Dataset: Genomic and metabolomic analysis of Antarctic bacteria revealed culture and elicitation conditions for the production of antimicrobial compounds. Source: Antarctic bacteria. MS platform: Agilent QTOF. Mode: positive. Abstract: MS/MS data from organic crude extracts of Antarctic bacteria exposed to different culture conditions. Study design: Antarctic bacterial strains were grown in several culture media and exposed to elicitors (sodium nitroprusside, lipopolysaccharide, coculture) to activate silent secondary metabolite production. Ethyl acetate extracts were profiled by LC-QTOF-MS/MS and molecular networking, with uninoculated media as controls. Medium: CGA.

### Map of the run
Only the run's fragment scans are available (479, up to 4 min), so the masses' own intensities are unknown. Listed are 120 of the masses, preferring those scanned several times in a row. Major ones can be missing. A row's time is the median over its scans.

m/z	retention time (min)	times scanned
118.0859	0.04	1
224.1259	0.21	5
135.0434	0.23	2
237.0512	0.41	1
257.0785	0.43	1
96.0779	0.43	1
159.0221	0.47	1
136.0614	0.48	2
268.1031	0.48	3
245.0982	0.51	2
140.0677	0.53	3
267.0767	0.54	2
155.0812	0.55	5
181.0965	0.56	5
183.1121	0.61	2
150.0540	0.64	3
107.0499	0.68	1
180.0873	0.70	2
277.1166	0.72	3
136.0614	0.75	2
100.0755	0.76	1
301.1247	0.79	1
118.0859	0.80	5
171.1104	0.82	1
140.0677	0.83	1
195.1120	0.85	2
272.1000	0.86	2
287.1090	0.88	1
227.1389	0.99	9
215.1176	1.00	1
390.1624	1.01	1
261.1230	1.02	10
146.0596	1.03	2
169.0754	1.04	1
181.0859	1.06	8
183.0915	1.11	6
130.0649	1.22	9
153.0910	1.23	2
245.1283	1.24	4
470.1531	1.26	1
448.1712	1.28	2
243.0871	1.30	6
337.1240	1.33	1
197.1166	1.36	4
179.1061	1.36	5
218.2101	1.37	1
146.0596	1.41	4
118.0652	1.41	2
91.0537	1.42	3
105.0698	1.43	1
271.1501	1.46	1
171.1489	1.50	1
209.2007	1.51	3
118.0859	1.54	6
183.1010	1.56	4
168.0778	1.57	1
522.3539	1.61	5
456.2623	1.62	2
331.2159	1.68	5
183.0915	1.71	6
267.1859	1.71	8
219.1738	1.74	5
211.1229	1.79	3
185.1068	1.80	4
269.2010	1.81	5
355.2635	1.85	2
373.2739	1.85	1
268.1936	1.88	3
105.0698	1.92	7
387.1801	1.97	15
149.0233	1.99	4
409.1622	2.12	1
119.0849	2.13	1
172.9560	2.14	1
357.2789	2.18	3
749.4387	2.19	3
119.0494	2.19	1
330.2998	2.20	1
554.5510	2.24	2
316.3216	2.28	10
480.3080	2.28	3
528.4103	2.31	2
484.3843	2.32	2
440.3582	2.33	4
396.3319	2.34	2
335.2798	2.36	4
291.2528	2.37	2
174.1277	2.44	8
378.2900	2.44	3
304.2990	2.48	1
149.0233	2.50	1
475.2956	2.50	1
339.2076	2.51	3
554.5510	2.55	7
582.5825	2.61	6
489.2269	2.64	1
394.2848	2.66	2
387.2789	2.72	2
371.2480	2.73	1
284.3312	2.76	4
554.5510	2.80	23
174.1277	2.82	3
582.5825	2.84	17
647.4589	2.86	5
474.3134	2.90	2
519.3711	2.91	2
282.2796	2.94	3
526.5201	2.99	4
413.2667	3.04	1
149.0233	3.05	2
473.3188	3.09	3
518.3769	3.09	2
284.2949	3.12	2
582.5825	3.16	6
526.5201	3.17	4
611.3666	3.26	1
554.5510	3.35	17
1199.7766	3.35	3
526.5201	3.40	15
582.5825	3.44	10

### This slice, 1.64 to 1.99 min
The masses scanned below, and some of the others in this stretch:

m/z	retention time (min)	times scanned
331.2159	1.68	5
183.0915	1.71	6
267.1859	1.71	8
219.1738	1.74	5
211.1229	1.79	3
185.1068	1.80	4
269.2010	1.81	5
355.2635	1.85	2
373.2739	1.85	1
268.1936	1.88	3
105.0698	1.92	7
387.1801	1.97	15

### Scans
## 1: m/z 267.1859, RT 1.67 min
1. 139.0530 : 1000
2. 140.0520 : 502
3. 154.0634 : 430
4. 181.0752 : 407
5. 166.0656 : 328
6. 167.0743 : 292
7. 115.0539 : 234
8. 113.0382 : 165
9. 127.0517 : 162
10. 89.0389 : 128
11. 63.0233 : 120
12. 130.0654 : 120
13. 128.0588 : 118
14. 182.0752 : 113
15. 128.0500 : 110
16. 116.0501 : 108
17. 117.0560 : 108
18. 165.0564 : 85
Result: Reads as calcium adduct ion (CaC14H29NO+). Confidence 0.55.

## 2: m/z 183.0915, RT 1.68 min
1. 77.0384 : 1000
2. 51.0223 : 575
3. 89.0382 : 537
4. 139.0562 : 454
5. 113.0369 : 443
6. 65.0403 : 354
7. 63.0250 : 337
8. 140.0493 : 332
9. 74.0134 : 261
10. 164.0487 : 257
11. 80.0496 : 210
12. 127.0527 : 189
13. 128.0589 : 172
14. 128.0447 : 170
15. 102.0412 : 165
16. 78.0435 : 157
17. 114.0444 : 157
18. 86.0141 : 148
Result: Ion C12H11N2+, likely [M+H]+ of C12H10N2; structure open. Confidence 0.95.
Peak formulas, by exact mass:
  51.0223 C4H3+
  77.0384 C6H5+
  80.0496 C5H6N+
  89.0382 C7H5+
  113.0369 C9H5+
  127.0527 C10H7+
  140.0493 C10H6N+
Ranked candidates for C12H10N2 [M+H]+:
  5,10-dihydrophenazine, c1ccc2c(c1)Nc1ccccc1N2: 7%
  9H-carbazol-3-amine, Nc1ccc2[nH]c3ccccc3c2c1: 5%
  something else: 88%

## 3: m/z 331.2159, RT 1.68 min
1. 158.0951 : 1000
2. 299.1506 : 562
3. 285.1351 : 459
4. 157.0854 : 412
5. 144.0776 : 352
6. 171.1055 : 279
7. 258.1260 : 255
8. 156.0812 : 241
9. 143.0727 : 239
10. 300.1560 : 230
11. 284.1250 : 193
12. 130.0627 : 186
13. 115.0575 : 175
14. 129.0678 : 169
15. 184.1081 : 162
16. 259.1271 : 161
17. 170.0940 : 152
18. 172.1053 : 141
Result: Ion formula probably C23H27N2+. A better scan would help confirm this. Much of the strong signal is not assigned to this ion.

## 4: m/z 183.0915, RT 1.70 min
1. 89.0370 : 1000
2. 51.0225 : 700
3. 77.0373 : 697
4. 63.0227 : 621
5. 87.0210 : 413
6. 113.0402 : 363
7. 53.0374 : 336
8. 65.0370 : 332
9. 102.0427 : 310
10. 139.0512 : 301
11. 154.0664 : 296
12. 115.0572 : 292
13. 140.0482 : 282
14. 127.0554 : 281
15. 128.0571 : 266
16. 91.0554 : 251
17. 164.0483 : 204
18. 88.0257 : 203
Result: Ion C12H11N2+, likely [M+H]+ of C12H10N2; structure open. Confidence 0.95.
Peak formulas, by exact mass:
  51.0225 C4H3+
  53.0374 C4H5+
  63.0227 C5H3+
  65.0370 C5H5+
  77.0373 C6H5+
  89.0370 C7H5+
  91.0554 C7H7+
  127.0554 C10H7+
  140.0482 C10H6N+
Ranked candidates for C12H10N2 [M+H]+:
  5,10-dihydrophenazine, c1ccc2c(c1)Nc1ccccc1N2: 7%
  9H-carbazol-3-amine, Nc1ccc2[nH]c3ccccc3c2c1: 5%
  something else: 88%

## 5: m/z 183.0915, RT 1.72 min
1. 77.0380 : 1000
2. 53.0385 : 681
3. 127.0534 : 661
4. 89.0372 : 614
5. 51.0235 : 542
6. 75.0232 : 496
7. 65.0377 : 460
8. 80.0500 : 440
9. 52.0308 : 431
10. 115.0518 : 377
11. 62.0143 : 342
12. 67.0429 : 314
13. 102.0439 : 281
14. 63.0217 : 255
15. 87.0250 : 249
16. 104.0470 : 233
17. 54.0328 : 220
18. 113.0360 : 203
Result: Ion C12H11N2+, likely [M+H]+ of C12H10N2; structure open. Confidence 0.95.
Peak formulas, by exact mass:
  51.0235 C4H3+
  53.0385 C4H5+
  54.0328 C3H4N+
  63.0217 C5H3+
  65.0377 C5H5+
  77.0380 C6H5+
  80.0500 C5H6N+
  89.0372 C7H5+
  127.0534 C10H7+
Ranked candidates for C12H10N2 [M+H]+:
  5,10-dihydrophenazine, c1ccc2c(c1)Nc1ccccc1N2: 19%
  9H-carbazol-3-amine, Nc1ccc2[nH]c3ccccc3c2c1: 4%
  something else: 77%

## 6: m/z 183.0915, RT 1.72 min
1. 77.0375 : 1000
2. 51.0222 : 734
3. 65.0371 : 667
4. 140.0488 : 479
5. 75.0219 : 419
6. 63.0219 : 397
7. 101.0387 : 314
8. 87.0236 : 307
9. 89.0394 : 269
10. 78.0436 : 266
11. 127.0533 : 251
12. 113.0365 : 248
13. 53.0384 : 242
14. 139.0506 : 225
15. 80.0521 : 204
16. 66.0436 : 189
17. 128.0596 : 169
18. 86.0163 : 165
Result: Ion C12H11N2+, likely [M+H]+ of C12H10N2; structure open. Confidence 0.96.
Peak formulas, by exact mass:
  51.0222 C4H3+
  53.0384 C4H5+
  63.0219 C5H3+
  65.0371 C5H5+
  77.0375 C6H5+
  89.0394 C7H5+
  101.0387 C8H5+
  127.0533 C10H7+
  140.0488 C10H6N+
Ranked candidates for C12H10N2 [M+H]+:
  5,10-dihydrophenazine, c1ccc2c(c1)Nc1ccccc1N2: 7%
  9H-carbazol-3-amine, Nc1ccc2[nH]c3ccccc3c2c1: 5%
  something else: 88%

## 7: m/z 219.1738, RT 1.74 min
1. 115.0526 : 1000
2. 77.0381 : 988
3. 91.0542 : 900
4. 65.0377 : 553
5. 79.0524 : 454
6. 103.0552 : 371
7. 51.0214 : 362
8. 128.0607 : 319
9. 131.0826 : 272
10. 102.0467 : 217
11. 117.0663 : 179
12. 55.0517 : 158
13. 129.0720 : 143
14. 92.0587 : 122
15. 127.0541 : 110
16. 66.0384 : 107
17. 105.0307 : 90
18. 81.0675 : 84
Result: Ion formula C15H23O+; adduct and structure open. Confidence 0.99.
Peak formulas, by exact mass:
  51.0214 C4H3+
  65.0377 C5H5+
  77.0381 C6H5+
  79.0524 C6H7+
  91.0542 C7H7+
  103.0552 C8H7+
  115.0526 C9H7+

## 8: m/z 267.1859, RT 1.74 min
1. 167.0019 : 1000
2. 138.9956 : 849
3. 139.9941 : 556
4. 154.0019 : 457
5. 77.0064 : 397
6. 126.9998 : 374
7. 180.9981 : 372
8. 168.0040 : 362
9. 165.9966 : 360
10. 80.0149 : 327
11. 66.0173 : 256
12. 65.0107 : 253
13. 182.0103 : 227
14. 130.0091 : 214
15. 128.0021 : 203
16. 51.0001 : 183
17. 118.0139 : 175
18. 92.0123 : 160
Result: Ion formula probably C18H23N2+. A better scan would help confirm this. Much of the strong signal is not assigned to this ion.

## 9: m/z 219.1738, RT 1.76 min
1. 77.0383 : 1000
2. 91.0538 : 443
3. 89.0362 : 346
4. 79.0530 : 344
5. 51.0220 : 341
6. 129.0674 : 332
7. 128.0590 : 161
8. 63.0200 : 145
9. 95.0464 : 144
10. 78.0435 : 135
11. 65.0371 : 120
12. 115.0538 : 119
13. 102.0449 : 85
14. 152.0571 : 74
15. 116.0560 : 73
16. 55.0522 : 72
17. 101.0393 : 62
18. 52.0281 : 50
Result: Ion formula C15H23O+; adduct and structure open. Confidence 0.99.
Peak formulas, by exact mass:
  51.0220 C4H3+
  65.0371 C5H5+
  77.0383 C6H5+
  79.0530 C6H7+
  91.0538 C7H7+
  101.0393 C8H5+
  115.0538 C9H7+

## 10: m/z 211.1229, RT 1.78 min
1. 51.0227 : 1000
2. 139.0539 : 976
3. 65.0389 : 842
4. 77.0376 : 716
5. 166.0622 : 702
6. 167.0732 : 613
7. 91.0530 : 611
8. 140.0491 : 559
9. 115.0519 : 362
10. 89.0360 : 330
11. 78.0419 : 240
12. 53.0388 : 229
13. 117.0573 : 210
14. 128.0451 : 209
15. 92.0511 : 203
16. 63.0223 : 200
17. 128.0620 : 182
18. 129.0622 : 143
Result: Ion C14H15N2+, likely [M+H]+ of C14H14N2; structure open. Confidence 0.88.
Peak formulas, by exact mass:
  51.0227 C4H3+
  53.0388 C4H5+
  63.0223 C5H3+
  65.0389 C5H5+
  77.0376 C6H5+
  91.0530 C7H7+
  139.0539 C11H7+
  140.0491 C10H6N+
Ranked candidates for C14H14N2 [M+H]+:
  N,N-diphenylaziridin-1-amine, c1ccc(N(c2ccccc2)N2CC2)cc1: 7%
  2-ethenyl-1,1-diphenylhydrazine, C=CNN(c1ccccc1)c1ccccc1: 5%
  something else: 88%

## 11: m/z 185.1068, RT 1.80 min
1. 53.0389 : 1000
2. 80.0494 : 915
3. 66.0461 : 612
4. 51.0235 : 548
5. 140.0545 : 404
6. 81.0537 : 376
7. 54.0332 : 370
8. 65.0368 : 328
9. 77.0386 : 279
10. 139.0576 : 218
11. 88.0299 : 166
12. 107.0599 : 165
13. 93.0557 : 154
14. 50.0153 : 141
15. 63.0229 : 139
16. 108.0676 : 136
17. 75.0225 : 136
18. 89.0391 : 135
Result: Ion C12H13N2+, likely [M+H]+ of C12H12N2; structure open. Confidence 0.97.
Peak formulas, by exact mass:
  51.0235 C4H3+
  53.0389 C4H5+
  54.0332 C3H4N+
  63.0229 C5H3+
  65.0368 C5H5+
  77.0386 C6H5+
  80.0494 C5H6N+
  89.0391 C7H5+
  107.0599 C6H7N2+

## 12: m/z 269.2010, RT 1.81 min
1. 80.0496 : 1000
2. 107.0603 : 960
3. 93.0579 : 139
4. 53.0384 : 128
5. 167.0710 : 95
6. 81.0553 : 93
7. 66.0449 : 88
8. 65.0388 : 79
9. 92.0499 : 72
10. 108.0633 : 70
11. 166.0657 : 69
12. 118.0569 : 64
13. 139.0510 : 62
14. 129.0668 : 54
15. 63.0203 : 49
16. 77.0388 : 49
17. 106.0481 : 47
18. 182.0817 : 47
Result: Likely 6PPD, CC(C)CC(C)Nc1ccc(Nc2ccccc2)cc1 (C18H24N2, [M+H]+). Confidence 0.88. Class: Organonitrogen compounds.
Peak formulas, by exact mass:
  53.0384 C4H5+
  65.0388 C5H5+
  77.0388 C6H5+ phenyl
  80.0496 C5H6N+
  92.0499 C6H6N+
  107.0603 C6H7N2+
Ranked candidates for C18H24N2 [M+H]+:
  6PPD, CC(C)CC(C)Nc1ccc(Nc2ccccc2)cc1: 88%
  4-N-hexan-2-yl-1-N-phenylbenzene-1,4-diamine, CCCCC(C)Nc1ccc(Nc2ccccc2)cc1: 4%
  something else: 8%

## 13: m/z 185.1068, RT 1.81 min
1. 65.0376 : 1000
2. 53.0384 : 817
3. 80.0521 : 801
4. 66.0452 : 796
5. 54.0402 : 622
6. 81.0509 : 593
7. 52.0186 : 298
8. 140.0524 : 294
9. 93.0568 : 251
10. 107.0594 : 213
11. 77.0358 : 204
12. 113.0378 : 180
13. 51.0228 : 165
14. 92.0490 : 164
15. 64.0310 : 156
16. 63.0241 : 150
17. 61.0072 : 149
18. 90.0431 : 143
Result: Ion C12H13N2+, likely [M+H]+ of C12H12N2; structure open. Confidence 0.97.
Peak formulas, by exact mass:
  51.0228 C4H3+
  52.0186 C3H2N+
  53.0384 C4H5+
  63.0241 C5H3+
  65.0376 C5H5+
  92.0490 C6H6N+
  107.0594 C6H7N2+
  113.0378 C9H5+

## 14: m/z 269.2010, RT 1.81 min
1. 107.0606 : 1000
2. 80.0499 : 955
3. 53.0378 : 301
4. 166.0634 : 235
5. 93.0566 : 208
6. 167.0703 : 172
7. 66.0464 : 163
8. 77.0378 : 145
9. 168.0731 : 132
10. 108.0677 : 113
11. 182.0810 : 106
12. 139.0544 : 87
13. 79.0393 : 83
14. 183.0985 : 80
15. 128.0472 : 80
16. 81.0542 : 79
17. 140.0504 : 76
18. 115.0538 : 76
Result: Likely 6PPD, CC(C)CC(C)Nc1ccc(Nc2ccccc2)cc1 (C18H24N2, [M+H]+). Confidence 0.87. Class: Organonitrogen compounds.
Peak formulas, by exact mass:
  53.0378 C4H5+
  77.0378 C6H5+ phenyl
  80.0499 C5H6N+
  107.0606 C6H7N2+
  115.0538 C9H7+
  139.0544 C11H7+
  140.0504 C10H6N+
Ranked candidates for C18H24N2 [M+H]+:
  6PPD, CC(C)CC(C)Nc1ccc(Nc2ccccc2)cc1: 87%
  4-N-hexan-2-yl-1-N-phenylbenzene-1,4-diamine, CCCCC(C)Nc1ccc(Nc2ccccc2)cc1: 4%
  something else: 9%

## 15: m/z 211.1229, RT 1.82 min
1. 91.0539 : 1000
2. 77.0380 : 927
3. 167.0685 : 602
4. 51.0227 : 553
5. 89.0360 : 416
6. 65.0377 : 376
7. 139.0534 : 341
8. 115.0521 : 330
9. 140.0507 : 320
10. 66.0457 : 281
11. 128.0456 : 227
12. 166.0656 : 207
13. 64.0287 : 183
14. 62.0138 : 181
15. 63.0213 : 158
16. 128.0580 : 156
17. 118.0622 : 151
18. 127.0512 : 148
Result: Ion C14H15N2+, likely [M+H]+ of C14H14N2; structure open. Confidence 0.88.
Peak formulas, by exact mass:
  51.0227 C4H3+
  63.0213 C5H3+
  65.0377 C5H5+
  77.0380 C6H5+
  91.0539 C7H7+
  139.0534 C11H7+
  166.0656 C12H8N+
Ranked candidates for C14H14N2 [M+H]+:
  N,N-diphenylaziridin-1-amine, c1ccc(N(c2ccccc2)N2CC2)cc1: 7%
  2-ethenyl-1,1-diphenylhydrazine, C=CNN(c1ccccc1)c1ccccc1: 5%
  something else: 88%

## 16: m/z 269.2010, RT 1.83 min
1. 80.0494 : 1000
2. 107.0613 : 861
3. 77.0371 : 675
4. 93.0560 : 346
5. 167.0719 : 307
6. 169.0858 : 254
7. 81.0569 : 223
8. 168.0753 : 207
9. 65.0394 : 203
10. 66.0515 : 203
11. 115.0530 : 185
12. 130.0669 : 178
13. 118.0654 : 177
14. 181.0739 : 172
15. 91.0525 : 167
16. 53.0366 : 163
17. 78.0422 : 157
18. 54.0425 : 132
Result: Likely 6PPD, CC(C)CC(C)Nc1ccc(Nc2ccccc2)cc1 (C18H24N2, [M+H]+). Confidence 0.84. Class: Organonitrogen compounds.
Peak formulas, by exact mass:
  65.0394 C5H5+
  77.0371 C6H5+ phenyl
  80.0494 C5H6N+
  91.0525 C7H7+
  107.0613 C6H7N2+
  115.0530 C9H7+
  118.0654 C8H8N+
Ranked candidates for C18H24N2 [M+H]+:
  6PPD, CC(C)CC(C)Nc1ccc(Nc2ccccc2)cc1: 84%
  4-N-hexan-2-yl-1-N-phenylbenzene-1,4-diamine, CCCCC(C)Nc1ccc(Nc2ccccc2)cc1: 4%
  something else: 12%

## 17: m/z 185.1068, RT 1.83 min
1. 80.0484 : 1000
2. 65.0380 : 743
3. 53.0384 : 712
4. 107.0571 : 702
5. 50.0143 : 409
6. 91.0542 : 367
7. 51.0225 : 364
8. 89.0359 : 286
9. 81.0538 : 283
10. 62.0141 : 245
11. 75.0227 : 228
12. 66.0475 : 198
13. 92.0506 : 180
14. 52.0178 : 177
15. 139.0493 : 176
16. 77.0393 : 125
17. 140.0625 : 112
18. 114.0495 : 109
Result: Ion C12H13N2+, likely [M+H]+ of C12H12N2; structure open. Confidence 0.90.
Peak formulas, by exact mass:
  51.0225 C4H3+
  52.0178 C3H2N+
  53.0384 C4H5+
  65.0380 C5H5+
  77.0393 C6H5+
  80.0484 C5H6N+
  91.0542 C7H7+
  92.0506 C6H6N+
Ranked candidates for C12H12N2 [M+H]+:
  N-Phenyl-1,4-benzenediamine, Nc1ccc(Nc2ccccc2)cc1: 35%
  Hydrazobenzene, c1ccc(NNc2ccccc2)cc1: 15%
  something else: 50%

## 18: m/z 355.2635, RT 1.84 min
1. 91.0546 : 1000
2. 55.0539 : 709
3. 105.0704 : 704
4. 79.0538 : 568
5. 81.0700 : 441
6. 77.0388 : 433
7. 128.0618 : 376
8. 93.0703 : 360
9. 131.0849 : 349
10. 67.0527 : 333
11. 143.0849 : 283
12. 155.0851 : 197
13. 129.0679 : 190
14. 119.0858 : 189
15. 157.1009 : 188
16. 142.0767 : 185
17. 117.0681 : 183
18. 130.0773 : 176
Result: Tentative formulas, best first: C24H35O2+, score 0.57. If C24H35O2+: assigned ions: 157.1009 C12H13+, 155.0851 C12H11+, 143.0849 C11H11+, 131.0849 C10H11+, 129.0679 C10H9+, 119.0858 C9H11+, 117.0681 C9H9+, 105.0704 C8H9+, 93.0703 C7H9+, 91.0546 C7H7+, 81.0700 C6H9+, 79.0538 C6H7+, 77.0388 C6H5+, 67.0527 C5H7+, 55.0539 C4H7+. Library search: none.

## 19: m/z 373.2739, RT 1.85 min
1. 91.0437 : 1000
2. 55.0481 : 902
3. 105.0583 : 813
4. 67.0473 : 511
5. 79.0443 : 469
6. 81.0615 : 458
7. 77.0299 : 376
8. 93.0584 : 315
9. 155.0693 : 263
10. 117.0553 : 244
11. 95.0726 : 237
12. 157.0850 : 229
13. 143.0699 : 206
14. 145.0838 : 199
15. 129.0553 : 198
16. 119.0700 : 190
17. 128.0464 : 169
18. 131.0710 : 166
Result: Ion formula C24H37O3+; adduct and structure open. A better scan would help confirm this. Much of the strong signal is not assigned to this ion.

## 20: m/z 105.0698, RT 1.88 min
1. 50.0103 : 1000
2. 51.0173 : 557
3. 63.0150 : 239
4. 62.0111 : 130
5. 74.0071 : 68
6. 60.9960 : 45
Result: Ion formula C8H9+; adduct and structure open. Much of the strong signal is not assigned to this ion.

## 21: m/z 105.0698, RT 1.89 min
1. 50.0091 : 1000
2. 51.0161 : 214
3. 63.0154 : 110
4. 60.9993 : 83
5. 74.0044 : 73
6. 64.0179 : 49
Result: Ion formula C8H9+; adduct and structure open. Much of the strong signal is not assigned to this ion.

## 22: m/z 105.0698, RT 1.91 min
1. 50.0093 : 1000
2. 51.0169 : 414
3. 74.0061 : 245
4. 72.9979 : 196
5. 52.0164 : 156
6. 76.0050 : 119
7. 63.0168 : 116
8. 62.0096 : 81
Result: Ion formula C8H9+; adduct and structure open. Much of the strong signal is not assigned to this ion.

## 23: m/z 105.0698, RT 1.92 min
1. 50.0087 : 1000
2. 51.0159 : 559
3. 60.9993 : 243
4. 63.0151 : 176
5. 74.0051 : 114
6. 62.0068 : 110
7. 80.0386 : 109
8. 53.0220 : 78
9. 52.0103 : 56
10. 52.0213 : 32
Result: Ion formula C8H9+; adduct and structure open. Much of the strong signal is not assigned to this ion.

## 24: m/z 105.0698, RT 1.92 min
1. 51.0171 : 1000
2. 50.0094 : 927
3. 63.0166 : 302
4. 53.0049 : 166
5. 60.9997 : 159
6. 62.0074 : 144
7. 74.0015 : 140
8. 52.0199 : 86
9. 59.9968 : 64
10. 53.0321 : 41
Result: Ion formula C8H9+; adduct and structure open. Much of the strong signal is not assigned to this ion.

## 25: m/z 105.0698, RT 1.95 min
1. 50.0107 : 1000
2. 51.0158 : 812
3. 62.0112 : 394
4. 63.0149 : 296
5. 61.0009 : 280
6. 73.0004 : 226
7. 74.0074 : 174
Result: Ion formula C8H9+; adduct and structure open. Much of the strong signal is not assigned to this ion.

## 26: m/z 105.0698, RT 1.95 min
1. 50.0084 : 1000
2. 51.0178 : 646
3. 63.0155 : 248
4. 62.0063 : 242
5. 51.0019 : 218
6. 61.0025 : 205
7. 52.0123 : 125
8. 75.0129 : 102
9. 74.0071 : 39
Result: Ion formula C8H9+; adduct and structure open. Much of the strong signal is not assigned to this ion.

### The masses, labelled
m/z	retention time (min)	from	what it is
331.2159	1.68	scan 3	tentatively C23H27N2+ (the spectrum may be mixed)
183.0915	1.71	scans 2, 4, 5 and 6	probably C12H10N2 [M+H]+
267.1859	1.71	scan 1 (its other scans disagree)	probably a calcium adduct ion
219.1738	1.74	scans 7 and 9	C15H23O+
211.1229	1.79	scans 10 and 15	probably C14H14N2 [M+H]+
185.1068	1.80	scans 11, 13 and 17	probably C12H12N2 [M+H]+
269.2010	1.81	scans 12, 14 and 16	likely 6PPD, C18H24N2 [M+H]+, usually a lab contaminant
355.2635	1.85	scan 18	unknown
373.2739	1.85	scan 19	probably C24H37O3+ (the spectrum may be mixed)
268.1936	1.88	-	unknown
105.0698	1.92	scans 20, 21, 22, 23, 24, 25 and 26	probably C8H9+ (the spectrum may be mixed)
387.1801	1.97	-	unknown